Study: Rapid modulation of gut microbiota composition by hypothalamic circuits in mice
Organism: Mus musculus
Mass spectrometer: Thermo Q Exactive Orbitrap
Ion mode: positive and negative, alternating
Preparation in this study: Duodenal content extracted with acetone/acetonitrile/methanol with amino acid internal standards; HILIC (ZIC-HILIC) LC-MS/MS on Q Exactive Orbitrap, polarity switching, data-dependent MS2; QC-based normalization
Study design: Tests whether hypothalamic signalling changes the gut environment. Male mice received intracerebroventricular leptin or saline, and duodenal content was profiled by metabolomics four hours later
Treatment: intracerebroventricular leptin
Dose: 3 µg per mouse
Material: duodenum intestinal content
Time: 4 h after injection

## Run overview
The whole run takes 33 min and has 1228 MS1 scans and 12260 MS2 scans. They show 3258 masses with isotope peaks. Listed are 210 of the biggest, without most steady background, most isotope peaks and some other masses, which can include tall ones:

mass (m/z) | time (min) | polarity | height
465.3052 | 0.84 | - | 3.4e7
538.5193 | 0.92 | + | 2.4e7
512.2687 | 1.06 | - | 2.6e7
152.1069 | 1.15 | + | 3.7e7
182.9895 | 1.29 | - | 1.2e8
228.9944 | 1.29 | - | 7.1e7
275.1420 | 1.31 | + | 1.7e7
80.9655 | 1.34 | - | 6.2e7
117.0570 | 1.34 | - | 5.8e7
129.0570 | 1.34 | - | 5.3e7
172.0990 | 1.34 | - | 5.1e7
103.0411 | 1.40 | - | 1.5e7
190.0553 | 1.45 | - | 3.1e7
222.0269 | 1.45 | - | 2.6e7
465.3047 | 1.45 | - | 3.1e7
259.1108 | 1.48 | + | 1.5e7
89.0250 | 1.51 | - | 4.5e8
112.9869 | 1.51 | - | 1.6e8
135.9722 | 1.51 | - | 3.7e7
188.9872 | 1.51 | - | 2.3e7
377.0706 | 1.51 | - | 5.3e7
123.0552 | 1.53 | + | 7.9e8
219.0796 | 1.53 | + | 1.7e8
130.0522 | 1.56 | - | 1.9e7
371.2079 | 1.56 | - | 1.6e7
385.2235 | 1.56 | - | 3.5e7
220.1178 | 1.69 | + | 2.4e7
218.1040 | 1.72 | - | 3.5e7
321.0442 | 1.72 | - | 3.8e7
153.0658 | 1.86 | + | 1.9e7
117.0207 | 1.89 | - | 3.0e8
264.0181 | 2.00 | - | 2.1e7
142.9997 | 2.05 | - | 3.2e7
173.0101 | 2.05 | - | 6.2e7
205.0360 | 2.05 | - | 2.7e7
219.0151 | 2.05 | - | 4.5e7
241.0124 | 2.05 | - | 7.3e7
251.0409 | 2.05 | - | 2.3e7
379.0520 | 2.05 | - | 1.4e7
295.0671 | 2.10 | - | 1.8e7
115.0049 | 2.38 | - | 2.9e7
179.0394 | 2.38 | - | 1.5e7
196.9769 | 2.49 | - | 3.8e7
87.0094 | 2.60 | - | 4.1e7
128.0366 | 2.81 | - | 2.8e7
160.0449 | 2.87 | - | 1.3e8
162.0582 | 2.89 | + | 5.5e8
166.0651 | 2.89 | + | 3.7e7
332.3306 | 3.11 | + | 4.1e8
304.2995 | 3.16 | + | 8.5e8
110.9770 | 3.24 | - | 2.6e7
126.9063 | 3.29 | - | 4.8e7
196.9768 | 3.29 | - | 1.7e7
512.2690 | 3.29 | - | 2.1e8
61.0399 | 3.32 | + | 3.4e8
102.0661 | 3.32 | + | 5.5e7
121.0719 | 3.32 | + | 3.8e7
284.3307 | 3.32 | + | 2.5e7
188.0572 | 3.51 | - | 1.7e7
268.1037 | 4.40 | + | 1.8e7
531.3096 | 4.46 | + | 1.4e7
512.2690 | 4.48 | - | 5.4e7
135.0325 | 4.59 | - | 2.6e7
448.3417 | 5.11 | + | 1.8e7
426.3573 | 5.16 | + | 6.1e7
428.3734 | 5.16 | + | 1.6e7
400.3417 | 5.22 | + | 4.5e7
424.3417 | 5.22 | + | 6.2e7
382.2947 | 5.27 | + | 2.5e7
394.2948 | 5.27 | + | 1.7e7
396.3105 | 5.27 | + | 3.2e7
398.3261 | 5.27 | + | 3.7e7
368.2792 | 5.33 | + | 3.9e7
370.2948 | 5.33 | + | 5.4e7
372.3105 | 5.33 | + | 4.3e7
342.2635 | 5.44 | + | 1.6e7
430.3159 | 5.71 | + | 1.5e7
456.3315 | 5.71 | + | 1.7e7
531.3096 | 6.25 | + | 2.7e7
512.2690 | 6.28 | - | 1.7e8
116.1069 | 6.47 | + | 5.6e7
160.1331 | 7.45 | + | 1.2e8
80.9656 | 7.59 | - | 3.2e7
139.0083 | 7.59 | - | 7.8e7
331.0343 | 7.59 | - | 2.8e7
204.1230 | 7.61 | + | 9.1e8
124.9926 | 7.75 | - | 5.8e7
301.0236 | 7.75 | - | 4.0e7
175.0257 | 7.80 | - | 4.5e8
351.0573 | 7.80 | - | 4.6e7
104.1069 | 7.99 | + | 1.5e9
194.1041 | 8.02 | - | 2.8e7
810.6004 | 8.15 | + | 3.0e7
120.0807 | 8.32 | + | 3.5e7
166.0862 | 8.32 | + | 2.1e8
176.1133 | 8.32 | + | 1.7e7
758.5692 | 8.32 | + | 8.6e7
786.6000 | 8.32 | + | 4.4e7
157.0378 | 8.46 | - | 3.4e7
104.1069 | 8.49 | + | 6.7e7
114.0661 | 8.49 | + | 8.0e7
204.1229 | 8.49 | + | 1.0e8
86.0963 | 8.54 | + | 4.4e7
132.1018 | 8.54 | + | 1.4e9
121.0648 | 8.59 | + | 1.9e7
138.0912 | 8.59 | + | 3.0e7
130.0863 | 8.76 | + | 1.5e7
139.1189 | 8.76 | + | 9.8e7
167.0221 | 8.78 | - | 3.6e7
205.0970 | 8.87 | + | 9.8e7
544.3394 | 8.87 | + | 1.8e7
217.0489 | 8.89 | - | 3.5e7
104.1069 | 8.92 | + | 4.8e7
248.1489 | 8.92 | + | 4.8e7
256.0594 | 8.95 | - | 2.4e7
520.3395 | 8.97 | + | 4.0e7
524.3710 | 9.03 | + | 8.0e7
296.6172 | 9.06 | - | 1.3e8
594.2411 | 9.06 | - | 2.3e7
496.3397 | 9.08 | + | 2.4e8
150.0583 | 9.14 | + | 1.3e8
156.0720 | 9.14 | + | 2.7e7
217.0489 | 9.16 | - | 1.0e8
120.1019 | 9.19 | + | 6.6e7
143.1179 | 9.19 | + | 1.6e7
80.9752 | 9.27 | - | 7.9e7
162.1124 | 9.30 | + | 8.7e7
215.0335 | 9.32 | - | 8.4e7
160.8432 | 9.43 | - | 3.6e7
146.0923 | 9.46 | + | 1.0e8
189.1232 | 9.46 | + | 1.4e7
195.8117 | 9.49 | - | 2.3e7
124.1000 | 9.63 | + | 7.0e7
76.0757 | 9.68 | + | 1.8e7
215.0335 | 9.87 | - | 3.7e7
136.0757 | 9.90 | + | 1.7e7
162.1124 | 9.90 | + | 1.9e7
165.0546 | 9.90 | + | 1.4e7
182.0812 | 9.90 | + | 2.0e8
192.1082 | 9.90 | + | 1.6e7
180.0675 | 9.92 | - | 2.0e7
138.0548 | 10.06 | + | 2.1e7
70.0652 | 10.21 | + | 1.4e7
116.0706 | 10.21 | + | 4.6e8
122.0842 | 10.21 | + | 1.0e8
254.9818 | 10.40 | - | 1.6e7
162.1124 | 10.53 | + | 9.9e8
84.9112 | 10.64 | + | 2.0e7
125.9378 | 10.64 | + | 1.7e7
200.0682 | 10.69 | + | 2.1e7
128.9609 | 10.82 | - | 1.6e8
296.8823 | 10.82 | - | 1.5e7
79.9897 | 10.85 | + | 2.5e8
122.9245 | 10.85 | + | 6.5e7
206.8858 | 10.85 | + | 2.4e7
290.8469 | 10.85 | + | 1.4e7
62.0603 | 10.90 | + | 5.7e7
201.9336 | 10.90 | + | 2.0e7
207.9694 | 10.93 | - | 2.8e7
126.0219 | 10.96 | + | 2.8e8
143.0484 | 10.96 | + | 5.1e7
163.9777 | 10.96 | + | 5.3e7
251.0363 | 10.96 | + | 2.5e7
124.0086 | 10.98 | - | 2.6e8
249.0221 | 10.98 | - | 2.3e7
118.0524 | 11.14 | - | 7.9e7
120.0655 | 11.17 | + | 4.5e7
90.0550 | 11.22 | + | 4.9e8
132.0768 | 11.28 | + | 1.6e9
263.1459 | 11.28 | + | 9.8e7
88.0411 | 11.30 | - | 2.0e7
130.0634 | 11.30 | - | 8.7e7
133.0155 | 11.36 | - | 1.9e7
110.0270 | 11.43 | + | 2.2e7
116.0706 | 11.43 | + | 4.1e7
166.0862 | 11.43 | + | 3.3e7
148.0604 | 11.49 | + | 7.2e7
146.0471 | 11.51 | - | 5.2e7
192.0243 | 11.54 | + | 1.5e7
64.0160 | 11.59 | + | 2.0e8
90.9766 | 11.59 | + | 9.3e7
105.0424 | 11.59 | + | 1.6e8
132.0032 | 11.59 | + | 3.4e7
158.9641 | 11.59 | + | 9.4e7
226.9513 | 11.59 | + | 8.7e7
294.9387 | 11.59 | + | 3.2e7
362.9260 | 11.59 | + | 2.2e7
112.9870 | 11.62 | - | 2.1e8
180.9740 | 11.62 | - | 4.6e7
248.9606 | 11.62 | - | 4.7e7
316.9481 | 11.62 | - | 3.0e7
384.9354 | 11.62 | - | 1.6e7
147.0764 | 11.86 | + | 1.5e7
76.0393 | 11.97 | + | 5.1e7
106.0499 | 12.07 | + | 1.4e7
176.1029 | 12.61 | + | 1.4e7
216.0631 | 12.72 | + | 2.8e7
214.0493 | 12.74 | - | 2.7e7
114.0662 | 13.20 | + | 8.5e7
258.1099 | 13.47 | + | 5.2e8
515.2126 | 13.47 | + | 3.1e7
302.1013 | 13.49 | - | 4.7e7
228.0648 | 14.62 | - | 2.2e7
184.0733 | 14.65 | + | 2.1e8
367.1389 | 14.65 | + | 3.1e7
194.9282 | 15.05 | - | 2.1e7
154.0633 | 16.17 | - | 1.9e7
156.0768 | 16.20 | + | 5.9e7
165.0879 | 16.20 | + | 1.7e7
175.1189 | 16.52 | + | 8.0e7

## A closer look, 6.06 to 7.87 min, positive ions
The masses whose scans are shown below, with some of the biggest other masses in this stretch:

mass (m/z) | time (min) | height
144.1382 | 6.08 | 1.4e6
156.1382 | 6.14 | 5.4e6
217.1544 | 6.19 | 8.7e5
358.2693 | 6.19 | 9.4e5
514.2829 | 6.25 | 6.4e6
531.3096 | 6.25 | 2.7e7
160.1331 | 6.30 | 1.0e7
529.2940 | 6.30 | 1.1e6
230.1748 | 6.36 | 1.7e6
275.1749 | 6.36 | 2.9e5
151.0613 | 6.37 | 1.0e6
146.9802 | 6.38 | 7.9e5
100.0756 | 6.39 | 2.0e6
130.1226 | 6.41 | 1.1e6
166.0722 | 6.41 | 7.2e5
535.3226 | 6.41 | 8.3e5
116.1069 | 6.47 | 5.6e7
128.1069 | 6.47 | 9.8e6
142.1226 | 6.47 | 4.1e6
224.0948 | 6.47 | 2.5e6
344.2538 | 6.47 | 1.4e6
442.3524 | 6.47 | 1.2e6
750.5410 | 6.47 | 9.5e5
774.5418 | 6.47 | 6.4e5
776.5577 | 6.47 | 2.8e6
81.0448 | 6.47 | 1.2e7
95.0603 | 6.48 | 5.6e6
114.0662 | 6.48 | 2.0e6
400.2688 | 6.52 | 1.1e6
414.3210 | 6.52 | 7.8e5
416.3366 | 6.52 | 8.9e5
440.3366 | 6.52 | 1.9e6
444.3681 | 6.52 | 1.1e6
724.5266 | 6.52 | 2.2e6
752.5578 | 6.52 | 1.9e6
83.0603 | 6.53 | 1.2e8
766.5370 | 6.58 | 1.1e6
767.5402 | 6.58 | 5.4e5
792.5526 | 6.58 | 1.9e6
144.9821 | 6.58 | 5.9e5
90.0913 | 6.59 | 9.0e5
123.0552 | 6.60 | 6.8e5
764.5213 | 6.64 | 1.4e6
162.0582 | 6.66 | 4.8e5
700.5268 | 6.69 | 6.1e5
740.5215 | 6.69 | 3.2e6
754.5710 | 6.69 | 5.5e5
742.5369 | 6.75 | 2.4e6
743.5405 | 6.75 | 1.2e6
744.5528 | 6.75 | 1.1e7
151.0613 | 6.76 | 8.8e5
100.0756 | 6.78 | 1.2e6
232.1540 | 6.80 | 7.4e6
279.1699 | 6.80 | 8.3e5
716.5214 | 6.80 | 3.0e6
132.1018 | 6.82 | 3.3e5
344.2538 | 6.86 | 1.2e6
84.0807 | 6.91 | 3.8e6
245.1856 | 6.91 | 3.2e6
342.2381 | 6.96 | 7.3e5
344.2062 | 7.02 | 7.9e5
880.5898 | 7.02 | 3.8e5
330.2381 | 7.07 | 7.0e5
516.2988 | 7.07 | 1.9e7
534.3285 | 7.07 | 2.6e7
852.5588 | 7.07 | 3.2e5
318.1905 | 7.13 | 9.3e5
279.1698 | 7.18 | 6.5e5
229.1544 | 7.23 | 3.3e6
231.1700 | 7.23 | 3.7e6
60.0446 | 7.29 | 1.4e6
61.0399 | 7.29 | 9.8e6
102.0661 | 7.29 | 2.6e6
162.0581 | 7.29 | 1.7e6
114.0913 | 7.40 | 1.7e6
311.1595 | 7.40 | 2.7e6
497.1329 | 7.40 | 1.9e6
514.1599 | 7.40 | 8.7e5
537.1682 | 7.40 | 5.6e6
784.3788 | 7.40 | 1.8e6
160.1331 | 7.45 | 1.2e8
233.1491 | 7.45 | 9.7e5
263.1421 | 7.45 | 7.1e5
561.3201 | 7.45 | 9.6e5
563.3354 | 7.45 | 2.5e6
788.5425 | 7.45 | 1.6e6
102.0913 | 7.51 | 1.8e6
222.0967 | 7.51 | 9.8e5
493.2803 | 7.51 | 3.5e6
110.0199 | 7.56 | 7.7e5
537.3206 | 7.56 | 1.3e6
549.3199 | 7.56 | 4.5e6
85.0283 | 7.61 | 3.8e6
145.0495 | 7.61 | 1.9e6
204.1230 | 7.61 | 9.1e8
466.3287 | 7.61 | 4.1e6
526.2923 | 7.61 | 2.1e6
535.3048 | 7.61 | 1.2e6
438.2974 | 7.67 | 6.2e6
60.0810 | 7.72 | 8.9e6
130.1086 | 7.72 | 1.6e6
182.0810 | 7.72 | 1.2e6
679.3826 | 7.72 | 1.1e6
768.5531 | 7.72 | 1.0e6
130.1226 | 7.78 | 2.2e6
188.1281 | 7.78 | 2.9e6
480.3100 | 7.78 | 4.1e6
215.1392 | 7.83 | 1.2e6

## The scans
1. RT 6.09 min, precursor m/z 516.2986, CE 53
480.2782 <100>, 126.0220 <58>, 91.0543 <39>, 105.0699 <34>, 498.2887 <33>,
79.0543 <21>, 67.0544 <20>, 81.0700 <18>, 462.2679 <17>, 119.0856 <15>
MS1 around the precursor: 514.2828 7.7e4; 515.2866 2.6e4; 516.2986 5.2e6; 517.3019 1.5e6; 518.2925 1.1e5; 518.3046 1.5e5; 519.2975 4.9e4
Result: Composition C26H46NO7S+; not identified further. Class: Steroids and steroid derivatives.
Peak assignments: 67.0544 C5H7+ | 79.0543 C6H7+ | 81.0700 C6H9+ | 91.0543 C7H7+ | 105.0699 C8H9+ | 119.0856 C9H11+ | 126.0220 C2H8NO3S+ | 462.2679 C26H40NO4S+ (loss of 3 H2O) | 480.2782 C26H42NO5S+ (loss of 2 H2O) | 498.2887 C26H44NO6S+ (loss of H2O)

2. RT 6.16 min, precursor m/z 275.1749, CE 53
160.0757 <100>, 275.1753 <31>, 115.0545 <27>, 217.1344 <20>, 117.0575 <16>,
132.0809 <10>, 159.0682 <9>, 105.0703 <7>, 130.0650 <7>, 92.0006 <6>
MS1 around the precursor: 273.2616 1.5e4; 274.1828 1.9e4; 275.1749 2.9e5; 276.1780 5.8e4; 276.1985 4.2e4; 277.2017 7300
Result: Composition C16H23N2O2+; not identified further.
Peak assignments: 105.0703 C8H9+ | 115.0545 C9H7+ | 117.0575 C8H7N+• | 130.0650 C9H8N+ | 132.0809 C9H10N+ | 160.0757 C10H10NO+ | 217.1344 C13H17N2O+ (loss of C3H6O) | 275.1753 C16H23N2O2+ (precursor)

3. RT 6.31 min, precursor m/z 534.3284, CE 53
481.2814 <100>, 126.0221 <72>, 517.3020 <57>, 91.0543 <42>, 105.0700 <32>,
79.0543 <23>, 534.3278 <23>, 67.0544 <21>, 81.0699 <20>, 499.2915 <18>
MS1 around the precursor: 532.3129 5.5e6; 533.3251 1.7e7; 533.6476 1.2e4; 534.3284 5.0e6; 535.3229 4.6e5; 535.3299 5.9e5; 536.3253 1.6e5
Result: Composition C26H49N2O7S+; not identified further. What was isolated is the M+1 isotope of that ion.

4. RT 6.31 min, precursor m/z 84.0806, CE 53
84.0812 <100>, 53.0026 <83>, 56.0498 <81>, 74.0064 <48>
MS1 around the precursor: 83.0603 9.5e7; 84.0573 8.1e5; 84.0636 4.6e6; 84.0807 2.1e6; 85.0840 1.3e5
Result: Ion formula probably C5H10N+. The spectrum may be mixed.

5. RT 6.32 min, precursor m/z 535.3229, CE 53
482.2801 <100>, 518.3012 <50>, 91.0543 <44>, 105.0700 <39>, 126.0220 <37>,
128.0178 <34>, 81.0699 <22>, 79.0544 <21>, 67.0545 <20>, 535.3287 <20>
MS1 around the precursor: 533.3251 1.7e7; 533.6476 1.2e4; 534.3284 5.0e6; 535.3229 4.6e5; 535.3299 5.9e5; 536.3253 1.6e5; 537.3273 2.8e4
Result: Ion C26H49N2O7S+, likely [M+NH4]+ of C26H45NO7S; structure open. What was isolated is the M+2 isotope of that ion. The spectrum may be mixed.

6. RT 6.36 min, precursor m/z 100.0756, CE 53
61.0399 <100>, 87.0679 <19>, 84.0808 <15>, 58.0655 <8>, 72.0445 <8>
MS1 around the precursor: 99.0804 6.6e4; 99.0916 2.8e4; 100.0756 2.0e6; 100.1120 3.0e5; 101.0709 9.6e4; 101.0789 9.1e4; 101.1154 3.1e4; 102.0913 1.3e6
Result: Ion C5H10NO+, likely [M+H]+ of C5H9NO; structure open. Some main peaks are unassigned, so the spectrum may be mixed.

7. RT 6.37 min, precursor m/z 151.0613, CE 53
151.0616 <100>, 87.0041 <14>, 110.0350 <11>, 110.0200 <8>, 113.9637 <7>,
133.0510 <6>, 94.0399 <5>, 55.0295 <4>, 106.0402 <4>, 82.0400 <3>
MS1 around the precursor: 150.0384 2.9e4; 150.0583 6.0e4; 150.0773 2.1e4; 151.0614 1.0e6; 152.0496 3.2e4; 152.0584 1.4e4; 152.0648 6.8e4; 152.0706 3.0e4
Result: Composition C6H7N4O+; not identified further.
Peak assignments: 55.0295 C2H3N2+ (loss of C4H4N2O) | 82.0400 C3H4N3+ (loss of C3H3NO) | 94.0399 C4H4N3+ (loss of C2H3NO) | 106.0402 C5H4N3+ (loss of CH3NO) | 110.0350 C4H4N3O+ (loss of C2H3N) | 133.0510 C6H5N4+ (loss of H2O) | 151.0616 C6H7N4O+ (precursor)

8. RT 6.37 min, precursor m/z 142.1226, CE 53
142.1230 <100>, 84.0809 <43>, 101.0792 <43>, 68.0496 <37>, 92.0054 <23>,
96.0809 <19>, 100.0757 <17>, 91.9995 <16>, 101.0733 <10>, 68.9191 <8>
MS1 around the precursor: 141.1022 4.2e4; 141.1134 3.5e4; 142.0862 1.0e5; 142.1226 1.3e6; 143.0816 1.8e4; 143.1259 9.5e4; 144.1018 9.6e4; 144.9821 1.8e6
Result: Composition C8H16NO+; not identified further.
Peak assignments: 68.0496 C4H6N+ (loss of C4H10O) | 84.0809 C5H10N+ (loss of C3H6O) | 96.0809 C6H10N+ (loss of C2H6O) | 100.0757 C5H10NO+ (loss of C3H6) | 142.1230 C8H16NO+ (precursor)

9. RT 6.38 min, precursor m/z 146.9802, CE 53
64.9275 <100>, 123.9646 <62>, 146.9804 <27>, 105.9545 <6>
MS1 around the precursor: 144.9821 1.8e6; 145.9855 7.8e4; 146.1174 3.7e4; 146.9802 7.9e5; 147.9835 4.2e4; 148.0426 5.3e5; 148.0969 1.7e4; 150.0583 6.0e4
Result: Likely inorganic or metal-containing ion.

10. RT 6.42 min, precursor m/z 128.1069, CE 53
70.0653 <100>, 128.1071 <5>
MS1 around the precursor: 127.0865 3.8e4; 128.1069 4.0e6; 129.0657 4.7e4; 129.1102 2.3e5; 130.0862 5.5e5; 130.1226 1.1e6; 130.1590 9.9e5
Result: Composition C7H14NO+; not identified further. A better scan would help confirm this.
Peak assignments: 70.0653 C4H8N+ (loss of C3H6O) | 128.1071 C7H14NO+ (precursor)

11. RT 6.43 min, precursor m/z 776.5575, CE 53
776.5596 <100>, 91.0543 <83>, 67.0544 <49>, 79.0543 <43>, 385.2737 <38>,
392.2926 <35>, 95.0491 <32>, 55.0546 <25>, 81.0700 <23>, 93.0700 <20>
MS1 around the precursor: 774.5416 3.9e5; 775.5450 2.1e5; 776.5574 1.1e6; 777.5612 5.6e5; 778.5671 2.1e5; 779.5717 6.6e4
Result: Ion formula probably C45H79NO7P+.
Peak assignments: 55.0546 C4H7+ | 67.0544 C5H7+ | 79.0543 C6H7+ | 81.0700 C6H9+ | 91.0543 C7H7+ | 93.0700 C7H9+ | 95.0491 C6H7O+ | 385.2737 C25H37O3+ | 392.2926 C20H43NO4P+ | 776.5596 C45H79NO7P+ (precursor)

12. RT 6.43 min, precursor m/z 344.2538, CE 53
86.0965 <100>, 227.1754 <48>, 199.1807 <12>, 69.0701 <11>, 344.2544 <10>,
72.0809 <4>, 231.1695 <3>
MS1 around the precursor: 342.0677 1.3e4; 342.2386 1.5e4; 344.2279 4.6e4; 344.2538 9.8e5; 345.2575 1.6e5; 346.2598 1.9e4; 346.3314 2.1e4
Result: Ion C17H34N3O4+, likely [M+H]+ of C17H33N3O4; structure open.
Peak assignments: 69.0701 C5H9+ | 72.0809 C4H10N+ | 86.0965 C5H12N+ | 199.1807 C11H23N2O+ | 227.1754 C12H23N2O2+ | 344.2544 C17H34N3O4+ (precursor)
Candidates for C17H33N3O4 [M+H]+, with the chance of each: Ile-Ile-Val, CCC(C)C(N)C(=O)NC(C(=O)NC(C(=O)O)C(C)C)C(C)CC 18% | Leu-Ile-Val, CCC(C)C(NC(=O)C(N)CC(C)C)C(=O)NC(C(=O)O)C(C)C 7% | Ile-Leu-Val, CCC(C)C(N)C(=O)NC(CC(C)C)C(=O)NC(C(=O)O)C(C)C 7% | Leu-Leu-Val, CC(C)CC(N)C(=O)NC(CC(C)C)C(=O)NC(C(=O)O)C(C)C 5% | none of these 63%

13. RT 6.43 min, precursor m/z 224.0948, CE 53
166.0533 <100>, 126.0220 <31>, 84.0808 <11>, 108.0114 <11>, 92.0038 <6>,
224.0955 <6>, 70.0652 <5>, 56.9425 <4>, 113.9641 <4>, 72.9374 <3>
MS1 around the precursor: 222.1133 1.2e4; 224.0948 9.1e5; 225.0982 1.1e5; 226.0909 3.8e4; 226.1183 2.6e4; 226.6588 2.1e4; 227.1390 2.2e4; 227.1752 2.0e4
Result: C8H18NO4S+ fits the precursor's mass; [M+H]+ of C8H17NO4S. Structure not assigned.
Peak assignments: 70.0652 C4H8N+ | 84.0808 C5H10N+ | 108.0114 C2H6NO2S+ | 126.0220 C2H8NO3S+ (loss of C6H10O) | 166.0533 C5H12NO3S+ (loss of C3H6O) | 224.0955 C8H18NO4S+ (precursor)

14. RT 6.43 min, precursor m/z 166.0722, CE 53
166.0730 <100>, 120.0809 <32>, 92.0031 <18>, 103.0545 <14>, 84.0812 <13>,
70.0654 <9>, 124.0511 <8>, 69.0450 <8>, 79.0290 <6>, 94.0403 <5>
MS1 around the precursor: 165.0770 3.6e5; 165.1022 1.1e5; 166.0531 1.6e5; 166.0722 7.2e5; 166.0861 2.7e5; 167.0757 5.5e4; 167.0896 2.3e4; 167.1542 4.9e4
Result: Composition C6H8N5O+; not identified further. A better scan would help confirm this.

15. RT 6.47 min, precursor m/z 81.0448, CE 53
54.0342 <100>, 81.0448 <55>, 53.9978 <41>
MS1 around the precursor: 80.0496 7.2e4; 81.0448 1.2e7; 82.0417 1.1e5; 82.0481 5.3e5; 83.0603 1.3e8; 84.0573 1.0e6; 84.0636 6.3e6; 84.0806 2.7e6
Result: Ion C4H5N2+, likely [M+H]+ of C4H4N2; structure open.
Peak assignments: 54.0342 C3H4N+ (loss of HCN) | 81.0448 C4H5N2+ (precursor)
Candidates for C4H4N2 [M+H]+, with the chance of each: Pyrimidine, c1cncnc1 37% | Pyrazine, c1cnccn1 17% | Pyridazine, c1ccnnc1 9% | none of these 37%

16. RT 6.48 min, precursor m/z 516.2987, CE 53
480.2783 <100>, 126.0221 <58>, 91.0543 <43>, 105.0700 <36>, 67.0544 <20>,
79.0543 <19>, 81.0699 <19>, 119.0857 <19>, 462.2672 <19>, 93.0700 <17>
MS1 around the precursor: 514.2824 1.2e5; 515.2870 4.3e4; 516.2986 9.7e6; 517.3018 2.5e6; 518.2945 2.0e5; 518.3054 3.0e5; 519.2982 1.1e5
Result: Composition C26H46NO7S+; not identified further.
Peak assignments: 67.0544 C5H7+ | 79.0543 C6H7+ | 81.0699 C6H9+ | 91.0543 C7H7+ | 93.0700 C7H9+ | 105.0700 C8H9+ | 119.0857 C9H11+ | 126.0221 C2H8NO3S+ | 462.2672 C26H40NO4S+ (loss of 3 H2O) | 480.2783 C26H42NO5S+ (loss of 2 H2O)

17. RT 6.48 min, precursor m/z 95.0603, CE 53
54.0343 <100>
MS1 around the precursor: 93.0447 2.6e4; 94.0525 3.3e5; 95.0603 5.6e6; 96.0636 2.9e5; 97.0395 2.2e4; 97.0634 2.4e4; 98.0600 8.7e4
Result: Composition C5H7N2+; not identified further.
Peak assignments: 54.0343 C3H4N+ (loss of C2H3N)

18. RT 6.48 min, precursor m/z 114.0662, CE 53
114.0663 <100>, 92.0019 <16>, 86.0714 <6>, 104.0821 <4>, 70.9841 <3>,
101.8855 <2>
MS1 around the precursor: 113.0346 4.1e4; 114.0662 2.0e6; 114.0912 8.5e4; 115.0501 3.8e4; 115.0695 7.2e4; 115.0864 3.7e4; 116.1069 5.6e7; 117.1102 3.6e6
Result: Ion formula probably C4H8N3O+.

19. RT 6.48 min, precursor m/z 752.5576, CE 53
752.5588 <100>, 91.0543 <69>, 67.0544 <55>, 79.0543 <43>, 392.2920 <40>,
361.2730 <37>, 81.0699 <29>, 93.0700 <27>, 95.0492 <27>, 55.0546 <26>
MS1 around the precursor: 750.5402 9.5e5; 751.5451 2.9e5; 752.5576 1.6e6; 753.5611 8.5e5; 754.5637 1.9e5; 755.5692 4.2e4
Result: Ion C43H79NO7P+, likely [M+H]+ of C43H78NO7P; structure open. Class: Glycerophospholipids.
Peak assignments: 55.0546 C4H7+ | 67.0544 C5H7+ | 79.0543 C6H7+ | 81.0699 C6H9+ | 91.0543 C7H7+ | 93.0700 C7H9+ | 95.0492 C6H7O+ | 361.2730 C23H37O3+ | 392.2920 C20H43NO4P+ | 752.5588 C43H79NO7P+ (precursor)

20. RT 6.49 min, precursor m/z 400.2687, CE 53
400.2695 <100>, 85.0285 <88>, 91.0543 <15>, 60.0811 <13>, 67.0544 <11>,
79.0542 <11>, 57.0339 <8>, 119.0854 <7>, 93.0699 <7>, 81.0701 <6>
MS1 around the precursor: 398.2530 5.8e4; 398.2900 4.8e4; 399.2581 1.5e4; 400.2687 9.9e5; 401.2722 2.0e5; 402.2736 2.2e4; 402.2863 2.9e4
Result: CAR 14:2;O2, C21H37NO6, [M+H]+; acylcarnitine by its class-specific fragments.
Peak assignments: 57.0339 C3H5O+ | 60.0811 C3H10N+ | 67.0544 C5H7+ | 79.0542 C6H7+ | 81.0701 C6H9+ | 85.0285 C4H5O2+ | 91.0543 C7H7+ | 93.0699 C7H9+ | 119.0854 C9H11+ | 400.2695 C21H38NO6+ (precursor)

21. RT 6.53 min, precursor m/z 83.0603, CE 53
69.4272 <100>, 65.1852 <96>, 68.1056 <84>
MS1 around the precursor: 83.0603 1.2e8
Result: Composition C4H7N2+; not identified further. A better scan would help confirm this. Some main peaks are unassigned, so the spectrum may be mixed.

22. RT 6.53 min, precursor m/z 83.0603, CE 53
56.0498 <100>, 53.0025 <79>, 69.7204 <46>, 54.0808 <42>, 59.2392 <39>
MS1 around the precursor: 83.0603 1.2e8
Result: Ion C4H7N2+, likely [M+H]+ of C4H6N2; structure open. Some main peaks are unassigned, so the spectrum may be mixed.

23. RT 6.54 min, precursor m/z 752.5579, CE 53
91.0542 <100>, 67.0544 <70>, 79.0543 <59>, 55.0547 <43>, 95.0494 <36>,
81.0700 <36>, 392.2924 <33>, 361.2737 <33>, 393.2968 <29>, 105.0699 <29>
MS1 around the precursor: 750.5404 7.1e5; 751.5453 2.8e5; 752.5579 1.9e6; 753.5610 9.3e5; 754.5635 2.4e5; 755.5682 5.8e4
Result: Composition C43H79NO7P+; not identified further.
Peak assignments: 55.0547 C4H7+ | 67.0544 C5H7+ | 79.0543 C6H7+ | 81.0700 C6H9+ | 91.0542 C7H7+ | 95.0494 C6H7O+ | 105.0699 C8H9+ | 361.2737 C23H37O3+ | 392.2924 C20H43NO4P+

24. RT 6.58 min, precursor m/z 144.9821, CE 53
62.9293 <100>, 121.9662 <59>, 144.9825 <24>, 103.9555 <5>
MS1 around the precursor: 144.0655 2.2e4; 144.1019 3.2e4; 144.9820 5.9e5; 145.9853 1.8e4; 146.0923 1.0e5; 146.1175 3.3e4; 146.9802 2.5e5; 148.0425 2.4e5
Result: Likely inorganic or metal-containing ion.

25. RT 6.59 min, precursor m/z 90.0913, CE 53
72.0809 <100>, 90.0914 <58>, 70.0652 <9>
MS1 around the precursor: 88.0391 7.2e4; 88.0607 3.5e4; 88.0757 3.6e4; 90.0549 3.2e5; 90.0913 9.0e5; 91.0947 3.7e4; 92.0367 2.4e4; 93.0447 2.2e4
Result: Likely Dimethylethanolamine, CN(C)CCO (C4H11NO, [M+H]+).
Peak assignments: 72.0809 C4H10N+ (loss of H2O) | 90.0914 C4H12NO+ (precursor)
Candidates for C4H11NO [M+H]+, with the chance of each: Dimethylethanolamine, CN(C)CCO 77% | none of these 23%

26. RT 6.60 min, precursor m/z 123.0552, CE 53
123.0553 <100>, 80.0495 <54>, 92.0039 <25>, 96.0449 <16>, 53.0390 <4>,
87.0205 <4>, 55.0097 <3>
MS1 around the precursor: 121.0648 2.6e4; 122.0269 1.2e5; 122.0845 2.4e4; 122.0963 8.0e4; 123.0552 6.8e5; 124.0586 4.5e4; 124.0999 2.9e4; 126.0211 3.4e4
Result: Likely Nicotinamide, NC(=O)c1cccnc1 (C6H6N2O, [M+H]+).
Peak assignments: 53.0390 C4H5+ (loss of C2H2N2O) | 80.0495 C5H6N+ (loss of HNCO) | 96.0449 C5H6NO+ (loss of HCN) | 123.0553 C6H7N2O+ (precursor)
Candidates for C6H6N2O [M+H]+, with the chance of each: Nicotinamide, NC(=O)c1cccnc1 88% | Isonicotinamide, NC(=O)c1ccncc1 4% | none of these 8%

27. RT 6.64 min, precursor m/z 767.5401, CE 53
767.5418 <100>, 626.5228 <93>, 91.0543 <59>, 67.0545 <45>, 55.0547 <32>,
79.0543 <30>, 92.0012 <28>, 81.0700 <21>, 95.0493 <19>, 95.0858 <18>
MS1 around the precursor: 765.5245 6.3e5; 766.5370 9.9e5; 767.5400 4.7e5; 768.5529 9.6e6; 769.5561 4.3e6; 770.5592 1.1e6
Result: Neutral losses: C2H8NO4P to 626.5228. Small ions: 95.0858 C7H11+, 95.0493 C6H7O+, 91.0543 C7H7+, 81.0700 C6H9+, 79.0543 C6H7+, 67.0545 C5H7+, 55.0547 C4H7+. No confident formula. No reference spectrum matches.

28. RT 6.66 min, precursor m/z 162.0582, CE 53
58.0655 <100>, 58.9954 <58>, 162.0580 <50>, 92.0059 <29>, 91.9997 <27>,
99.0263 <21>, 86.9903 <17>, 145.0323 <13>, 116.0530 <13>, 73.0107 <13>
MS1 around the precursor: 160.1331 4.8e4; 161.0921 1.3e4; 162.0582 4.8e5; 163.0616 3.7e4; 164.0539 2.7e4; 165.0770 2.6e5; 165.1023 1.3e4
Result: Ion C6H12NO2S+, likely [M+H]+ of C6H11NO2S; structure open. Class: Carboxylic acids and derivatives.
Peak assignments: 58.0655 C3H8N+ | 58.9954 C2H3S+ | 73.0107 C3H5S+ (loss of C3H7NO2) | 86.9903 C3H3OS+ (loss of C3H9NO) | 99.0263 C5H7S+ (loss of CH5NO2) | 116.0530 C5H10NS+ (loss of CH2O2) | 145.0323 C6H9O2S+ (loss of NH3) | 162.0580 C6H12NO2S+ (precursor)
Candidates for C6H11NO2S [M+H]+, with the chance of each: CC1(C)NC(C(=O)O)CS1 29% | 2-ethyl-1,3-thiazolidine-4-carboxylic acid, CCC1NC(C(=O)O)CS1 24% | 6-methylthiomorpholine-3-carboxylic acid, CC1CNC(C(=O)O)CS1 4% | none of these 43%

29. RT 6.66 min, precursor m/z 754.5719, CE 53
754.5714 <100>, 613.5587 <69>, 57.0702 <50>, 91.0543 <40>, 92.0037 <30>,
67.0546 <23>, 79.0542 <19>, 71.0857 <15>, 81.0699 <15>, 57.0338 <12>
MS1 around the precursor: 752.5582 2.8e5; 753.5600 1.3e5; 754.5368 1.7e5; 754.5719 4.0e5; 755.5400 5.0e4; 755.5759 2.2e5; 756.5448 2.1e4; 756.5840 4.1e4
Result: Small ions: 91.0543 C7H7+, 81.0699 C6H9+, 79.0542 C6H7+, 71.0857 C5H11+, 67.0546 C5H7+, 57.0702 C4H9+, 57.0338 C3H5O+. No confident formula. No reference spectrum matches.

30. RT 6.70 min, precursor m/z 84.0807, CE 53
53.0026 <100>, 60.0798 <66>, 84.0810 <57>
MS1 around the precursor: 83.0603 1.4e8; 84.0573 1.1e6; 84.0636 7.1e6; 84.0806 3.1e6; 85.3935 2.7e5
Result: Ion formula probably C5H10N+. A better scan would help confirm this. The spectrum may be mixed.

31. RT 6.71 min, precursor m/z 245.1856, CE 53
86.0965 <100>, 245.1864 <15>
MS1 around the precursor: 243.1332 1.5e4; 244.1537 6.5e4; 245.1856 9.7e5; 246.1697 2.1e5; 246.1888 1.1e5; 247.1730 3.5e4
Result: Ion formula probably C12H25N2O3+.
Peak assignments: 86.0965 C5H12N+ | 245.1864 C12H25N2O3+ (precursor)
Candidates for C12H24N2O3 [M+H]+, with the chance of each: 2-(2-aminohexanoylamino)-4-methylpentanoic acid, CCCCC(N)C(=O)NC(CC(C)C)C(=O)O 12% | Leucylleucine, CC(C)CC(N)C(=O)NC(CC(C)C)C(=O)O 6% | 2-[[(2S,3S)-2-amino-3-methylpentanoyl]amino]hexanoic acid, CCCCC(NC(=O)C(N)C(C)CC)C(=O)O 5% | H-Leu-Ile-OH, CCC(C)C(NC(=O)C(N)CC(C)C)C(=O)O 5% | H-Ile-Leu-OH, CCC(C)C(N)C(=O)NC(CC(C)C)C(=O)O 4% | none of these 68%

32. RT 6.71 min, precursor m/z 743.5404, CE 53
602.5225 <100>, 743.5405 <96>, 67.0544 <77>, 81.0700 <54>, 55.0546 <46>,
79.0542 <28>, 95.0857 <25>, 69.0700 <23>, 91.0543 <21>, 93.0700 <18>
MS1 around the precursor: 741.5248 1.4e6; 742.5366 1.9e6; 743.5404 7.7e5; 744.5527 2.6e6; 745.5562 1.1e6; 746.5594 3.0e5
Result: Composition C41H77NO8P+; not identified further. What was isolated is the M+1 isotope of that ion.

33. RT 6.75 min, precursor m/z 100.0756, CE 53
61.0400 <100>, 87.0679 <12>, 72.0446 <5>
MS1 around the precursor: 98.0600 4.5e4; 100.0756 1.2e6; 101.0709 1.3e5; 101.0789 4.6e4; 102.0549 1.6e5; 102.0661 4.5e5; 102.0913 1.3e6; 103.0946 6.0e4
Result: Composition C5H10NO+; not identified further. Some main peaks are unassigned, so the spectrum may be mixed.

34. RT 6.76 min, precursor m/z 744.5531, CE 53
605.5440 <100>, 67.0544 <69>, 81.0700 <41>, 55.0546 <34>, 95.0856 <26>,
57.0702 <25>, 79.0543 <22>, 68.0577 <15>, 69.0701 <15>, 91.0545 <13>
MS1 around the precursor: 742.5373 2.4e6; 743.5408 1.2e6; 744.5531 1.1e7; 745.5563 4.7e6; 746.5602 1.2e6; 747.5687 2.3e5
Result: Composition C41H79NO8P+; not identified further.
Peak assignments: 55.0546 C4H7+ | 57.0702 C4H9+ | 67.0544 C5H7+ | 69.0701 C5H9+ | 79.0543 C6H7+ | 81.0700 C6H9+ | 91.0545 C7H7+ | 95.0856 C7H11+

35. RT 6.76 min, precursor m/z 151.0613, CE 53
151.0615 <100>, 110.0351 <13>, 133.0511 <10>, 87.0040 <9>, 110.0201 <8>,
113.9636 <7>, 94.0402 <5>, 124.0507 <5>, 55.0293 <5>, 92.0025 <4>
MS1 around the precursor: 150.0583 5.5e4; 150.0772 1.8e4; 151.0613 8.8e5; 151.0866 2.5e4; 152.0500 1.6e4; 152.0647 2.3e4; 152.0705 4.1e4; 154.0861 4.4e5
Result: Composition C6H7N4O+; not identified further. Class: Imidazopyrimidines.
Peak assignments: 55.0293 C2H3N2+ (loss of C4H4N2O) | 94.0402 C4H4N3+ (loss of C2H3NO) | 110.0351 C4H4N3O+ (loss of C2H3N) | 124.0507 C5H6N3O+ (loss of HCN) | 133.0511 C6H5N4+ (loss of H2O) | 151.0615 C6H7N4O+ (precursor)

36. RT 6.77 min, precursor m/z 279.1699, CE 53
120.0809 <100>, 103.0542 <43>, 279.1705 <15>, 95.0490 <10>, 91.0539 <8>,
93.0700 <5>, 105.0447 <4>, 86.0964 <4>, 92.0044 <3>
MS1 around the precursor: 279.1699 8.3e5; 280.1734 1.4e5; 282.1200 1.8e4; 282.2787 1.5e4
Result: Tentatively 2-[[(2S)-2-amino-3-phenylpropanoyl]amino]hexanoic acid, CCCCC(NC(=O)C(N)Cc1ccccc1)C(=O)O or a related isomer (C15H22N2O3, [M+H]+).
Peak assignments: 91.0539 C7H7+ | 93.0700 C7H9+ | 95.0490 C6H7O+ | 103.0542 C8H7+ | 105.0447 C6H5N2+ | 120.0809 C8H10N+ | 279.1705 C15H23N2O3+ (precursor)

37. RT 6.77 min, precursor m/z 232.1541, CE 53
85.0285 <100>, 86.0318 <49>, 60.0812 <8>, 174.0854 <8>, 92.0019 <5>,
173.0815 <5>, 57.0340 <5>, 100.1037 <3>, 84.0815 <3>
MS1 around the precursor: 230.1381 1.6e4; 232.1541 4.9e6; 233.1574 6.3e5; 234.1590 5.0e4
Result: [M+H]+ of CAR 4:0, C11H21NO4; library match, given at the level the spectrum supports.
Peak assignments: 57.0340 C3H5O+ | 60.0812 C3H10N+ | 84.0815 C5H10N+ | 85.0285 C4H5O2+

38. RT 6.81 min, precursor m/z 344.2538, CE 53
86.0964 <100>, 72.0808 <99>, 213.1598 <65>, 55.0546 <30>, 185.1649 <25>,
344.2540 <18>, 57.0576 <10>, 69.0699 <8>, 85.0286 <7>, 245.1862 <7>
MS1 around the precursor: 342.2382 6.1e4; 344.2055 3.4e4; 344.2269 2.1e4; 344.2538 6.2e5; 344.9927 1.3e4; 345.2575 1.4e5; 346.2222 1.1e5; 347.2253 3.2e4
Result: Tentatively Val-Ile-Ile, CCC(C)C(NC(=O)C(NC(=O)C(N)C(C)C)C(C)CC)C(=O)O or a related isomer (C17H33N3O4, [M+H]+).
Peak assignments: 55.0546 C4H7+ | 69.0699 C5H9+ | 72.0808 C4H10N+ | 85.0286 C4H5O2+ | 86.0964 C5H12N+ | 185.1649 C10H21N2O+ | 213.1598 C11H21N2O2+ | 245.1862 C12H25N2O3+ (loss of C5H9NO) | 344.2540 C17H34N3O4+ (precursor)

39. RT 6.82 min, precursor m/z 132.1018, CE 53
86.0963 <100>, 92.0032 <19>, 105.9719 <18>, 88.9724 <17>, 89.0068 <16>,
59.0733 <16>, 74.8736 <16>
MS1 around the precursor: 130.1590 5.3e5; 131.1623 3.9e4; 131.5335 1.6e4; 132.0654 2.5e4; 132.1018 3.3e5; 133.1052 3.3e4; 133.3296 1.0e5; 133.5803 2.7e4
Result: Ion C6H14NO2+, likely [M+H]+ of C6H13NO2; structure open.
Peak assignments: 86.0963 C5H12N+ (loss of CH2O2)
Candidates for C6H13NO2 [M+H]+, with the chance of each: Isoleucine, CCC(C)C(N)C(=O)O 18% | Leucine, CC(C)CC(N)C(=O)O 4% | none of these 78%

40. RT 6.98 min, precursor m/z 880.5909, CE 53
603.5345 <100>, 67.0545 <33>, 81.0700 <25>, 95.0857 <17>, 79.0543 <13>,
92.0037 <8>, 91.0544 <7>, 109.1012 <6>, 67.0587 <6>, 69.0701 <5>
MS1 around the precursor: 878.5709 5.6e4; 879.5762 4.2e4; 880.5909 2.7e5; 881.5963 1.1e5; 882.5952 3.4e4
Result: Level 3: PI 36:2 | C45H83O13P | [M+NH4]+.
Peak assignments: 67.0545 C5H7+ | 69.0701 C5H9+ | 79.0543 C6H7+ | 81.0700 C6H9+ | 91.0544 C7H7+ | 95.0857 C7H11+ | 109.1012 C8H13+ | 603.5345 C39H71O4+

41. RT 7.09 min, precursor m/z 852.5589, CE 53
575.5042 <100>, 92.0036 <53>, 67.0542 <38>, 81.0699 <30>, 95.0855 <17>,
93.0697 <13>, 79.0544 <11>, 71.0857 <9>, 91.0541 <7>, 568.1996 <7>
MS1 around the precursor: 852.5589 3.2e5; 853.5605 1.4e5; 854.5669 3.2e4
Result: Fragments are those of a phosphatidylinositol. Mass fits PI 34:2, C43H79O13P, as [M+NH4]+.
Peak assignments: 67.0542 C5H7+ | 71.0857 C5H11+ | 79.0544 C6H7+ | 81.0699 C6H9+ | 91.0541 C7H7+ | 93.0697 C7H9+ | 95.0855 C7H11+ | 575.5042 C37H67O4+

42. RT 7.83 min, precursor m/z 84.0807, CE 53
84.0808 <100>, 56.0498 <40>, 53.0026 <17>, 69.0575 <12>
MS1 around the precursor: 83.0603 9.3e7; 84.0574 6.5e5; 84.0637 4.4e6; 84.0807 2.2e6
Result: Ion C5H10N+, likely [M+H]+ of C5H9N; structure open. The spectrum may be mixed.
Peak assignments: 56.0498 C3H6N+ (loss of C2H4) | 84.0808 C5H10N+ (precursor)
Candidates for C5H9N [M+H]+, with the chance of each: Pentanenitrile, CCCCC#N 17% | 1-methyl-1-azaspiro[2.2]pentane, CN1CC12CC2 4% | 2-ethylcyclopropan-1-imine, CCC1CC1=N 3% | none of these 76%

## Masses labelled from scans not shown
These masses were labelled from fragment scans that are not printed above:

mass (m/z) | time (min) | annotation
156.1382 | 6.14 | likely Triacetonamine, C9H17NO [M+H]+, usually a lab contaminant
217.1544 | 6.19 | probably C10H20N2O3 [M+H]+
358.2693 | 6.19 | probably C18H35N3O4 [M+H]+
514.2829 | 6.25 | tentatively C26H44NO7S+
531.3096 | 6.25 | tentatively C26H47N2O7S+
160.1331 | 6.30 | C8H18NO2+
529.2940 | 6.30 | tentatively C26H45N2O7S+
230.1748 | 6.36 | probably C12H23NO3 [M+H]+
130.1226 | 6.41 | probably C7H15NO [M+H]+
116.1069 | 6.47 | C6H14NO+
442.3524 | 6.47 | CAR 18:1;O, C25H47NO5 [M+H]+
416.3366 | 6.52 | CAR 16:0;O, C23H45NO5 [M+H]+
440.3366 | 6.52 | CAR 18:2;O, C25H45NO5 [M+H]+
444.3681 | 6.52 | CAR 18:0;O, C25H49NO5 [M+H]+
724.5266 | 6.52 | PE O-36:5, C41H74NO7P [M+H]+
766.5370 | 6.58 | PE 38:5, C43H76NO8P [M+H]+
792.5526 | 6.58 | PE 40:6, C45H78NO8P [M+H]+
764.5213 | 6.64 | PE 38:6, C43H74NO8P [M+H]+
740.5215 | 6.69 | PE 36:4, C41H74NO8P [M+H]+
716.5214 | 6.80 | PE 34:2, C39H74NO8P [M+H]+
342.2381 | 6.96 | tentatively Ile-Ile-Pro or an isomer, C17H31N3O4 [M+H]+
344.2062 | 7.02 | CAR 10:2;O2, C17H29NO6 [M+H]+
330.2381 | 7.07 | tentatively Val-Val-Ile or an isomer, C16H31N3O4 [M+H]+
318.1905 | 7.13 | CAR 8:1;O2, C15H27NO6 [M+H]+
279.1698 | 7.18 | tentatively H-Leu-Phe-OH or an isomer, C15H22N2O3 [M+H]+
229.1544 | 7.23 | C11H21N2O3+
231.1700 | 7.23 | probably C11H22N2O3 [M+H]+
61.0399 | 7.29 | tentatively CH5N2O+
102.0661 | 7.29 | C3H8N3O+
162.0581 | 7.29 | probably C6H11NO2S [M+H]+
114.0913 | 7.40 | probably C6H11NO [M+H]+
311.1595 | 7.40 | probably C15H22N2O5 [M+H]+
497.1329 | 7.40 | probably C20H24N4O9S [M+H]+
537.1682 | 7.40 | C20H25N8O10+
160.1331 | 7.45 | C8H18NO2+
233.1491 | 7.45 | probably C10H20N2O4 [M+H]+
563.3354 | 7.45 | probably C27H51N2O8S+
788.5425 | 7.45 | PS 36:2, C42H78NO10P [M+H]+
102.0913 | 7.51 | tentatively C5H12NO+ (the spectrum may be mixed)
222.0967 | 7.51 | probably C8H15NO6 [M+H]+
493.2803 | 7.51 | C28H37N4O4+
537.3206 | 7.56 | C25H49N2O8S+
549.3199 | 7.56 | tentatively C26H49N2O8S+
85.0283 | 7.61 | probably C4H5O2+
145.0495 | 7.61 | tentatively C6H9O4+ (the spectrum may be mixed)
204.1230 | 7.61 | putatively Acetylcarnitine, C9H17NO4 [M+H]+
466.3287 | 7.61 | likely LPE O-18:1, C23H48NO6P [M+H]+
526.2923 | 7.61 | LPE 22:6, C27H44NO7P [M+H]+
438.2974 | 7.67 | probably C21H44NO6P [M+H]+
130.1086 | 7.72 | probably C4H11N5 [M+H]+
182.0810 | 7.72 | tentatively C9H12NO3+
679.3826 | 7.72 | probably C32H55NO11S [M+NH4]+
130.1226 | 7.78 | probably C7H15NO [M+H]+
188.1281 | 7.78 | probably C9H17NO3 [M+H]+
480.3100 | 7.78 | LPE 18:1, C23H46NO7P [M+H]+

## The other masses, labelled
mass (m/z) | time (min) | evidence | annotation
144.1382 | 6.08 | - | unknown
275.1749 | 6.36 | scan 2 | C16H23N2O2+
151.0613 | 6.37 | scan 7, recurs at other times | C6H7N4O+ (perhaps background, or a peak's tail)
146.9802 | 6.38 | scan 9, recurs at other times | probably an inorganic or metal-containing ion (perhaps background, or a peak's tail)
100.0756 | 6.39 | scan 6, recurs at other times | probably C5H9NO [M+H]+ (the spectrum may be mixed) (perhaps background, or a peak's tail)
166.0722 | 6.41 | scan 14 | probably C6H8N5O+
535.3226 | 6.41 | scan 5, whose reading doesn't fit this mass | unknown
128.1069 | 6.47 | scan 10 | probably C7H14NO+
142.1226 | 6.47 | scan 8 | C8H16NO+
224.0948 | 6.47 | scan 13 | probably C8H17NO4S [M+H]+
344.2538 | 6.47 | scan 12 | probably C17H33N3O4 [M+H]+
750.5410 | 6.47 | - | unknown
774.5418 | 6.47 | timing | probably [M+Na]+ of the molecule that gives 752.5578 (C43H78NO7P)
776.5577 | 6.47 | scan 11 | tentatively C45H79NO7P+
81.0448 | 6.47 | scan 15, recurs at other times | probably C4H4N2 [M+H]+ (perhaps background, or a peak's tail)
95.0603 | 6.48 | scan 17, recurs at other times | C5H7N2+ (perhaps background, or a peak's tail)
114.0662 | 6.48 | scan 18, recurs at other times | tentatively C4H8N3O+ (perhaps background, or a peak's tail)
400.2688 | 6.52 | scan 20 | CAR 14:2;O2, C21H37NO6 [M+H]+
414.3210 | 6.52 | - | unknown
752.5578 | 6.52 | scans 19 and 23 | probably C43H78NO7P [M+H]+
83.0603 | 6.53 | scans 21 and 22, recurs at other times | probably C4H6N2 [M+H]+ (the spectrum may be mixed) (perhaps background, or a peak's tail)
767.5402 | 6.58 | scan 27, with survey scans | probably an isotope peak of 766.5370
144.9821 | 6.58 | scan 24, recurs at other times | probably an inorganic or metal-containing ion (perhaps background, or a peak's tail)
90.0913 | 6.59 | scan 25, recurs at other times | likely Dimethylethanolamine, C4H11NO [M+H]+ (perhaps background, or a peak's tail)
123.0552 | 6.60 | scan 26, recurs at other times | likely Nicotinamide, C6H6N2O [M+H]+ (perhaps background, or a peak's tail)
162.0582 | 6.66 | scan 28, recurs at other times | probably C6H11NO2S [M+H]+ (perhaps background, or a peak's tail)
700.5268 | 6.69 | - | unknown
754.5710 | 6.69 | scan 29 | unknown
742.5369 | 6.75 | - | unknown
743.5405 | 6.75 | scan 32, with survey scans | probably an isotope peak of 742.5369
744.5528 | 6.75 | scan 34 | C41H79NO8P+
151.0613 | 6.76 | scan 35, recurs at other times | C6H7N4O+ (perhaps background, or a peak's tail)
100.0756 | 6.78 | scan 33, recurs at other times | probably C5H10NO+ (the spectrum may be mixed) (perhaps background, or a peak's tail)
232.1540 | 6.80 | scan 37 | putatively CAR 4:0, C11H21NO4 [M+H]+
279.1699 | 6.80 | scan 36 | tentatively 2-[[(2S)-2-amino-3-phenylpropanoyl]amino]hexanoic acid or an isomer, C15H22N2O3 [M+H]+
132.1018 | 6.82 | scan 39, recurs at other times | probably C6H13NO2 [M+H]+ (perhaps background, or a peak's tail)
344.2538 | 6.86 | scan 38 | tentatively Val-Ile-Ile or an isomer, C17H33N3O4 [M+H]+
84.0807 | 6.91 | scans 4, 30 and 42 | probably C5H9N [M+H]+ (the spectrum may be mixed)
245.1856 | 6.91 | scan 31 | tentatively C12H25N2O3+
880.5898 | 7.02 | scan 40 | PI 36:2, C45H83O13P [M+NH4]+
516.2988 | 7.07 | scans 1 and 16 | C26H46NO7S+
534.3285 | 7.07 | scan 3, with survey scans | probably an isotope peak of 533.3254
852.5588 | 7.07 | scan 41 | PI 34:2, C43H79O13P [M+NH4]+
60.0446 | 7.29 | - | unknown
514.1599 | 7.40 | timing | probably [M+NH4]+ of the molecule that gives 497.1329 (C20H24N4O9S)
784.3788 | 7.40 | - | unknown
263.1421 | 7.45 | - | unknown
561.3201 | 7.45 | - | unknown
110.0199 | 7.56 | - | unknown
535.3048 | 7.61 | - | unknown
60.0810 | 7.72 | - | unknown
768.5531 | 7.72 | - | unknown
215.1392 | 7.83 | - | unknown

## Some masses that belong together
- At 6.52 min, 2 masses probably come from one molecule, C43H78NO7P: 752.5578 [M+H]+ and 774.5418 [M+Na]+.
- At 7.40 min, 2 masses probably come from one molecule, C20H24N4O9S: 497.1329 [M+H]+ and 514.1599 [M+NH4]+.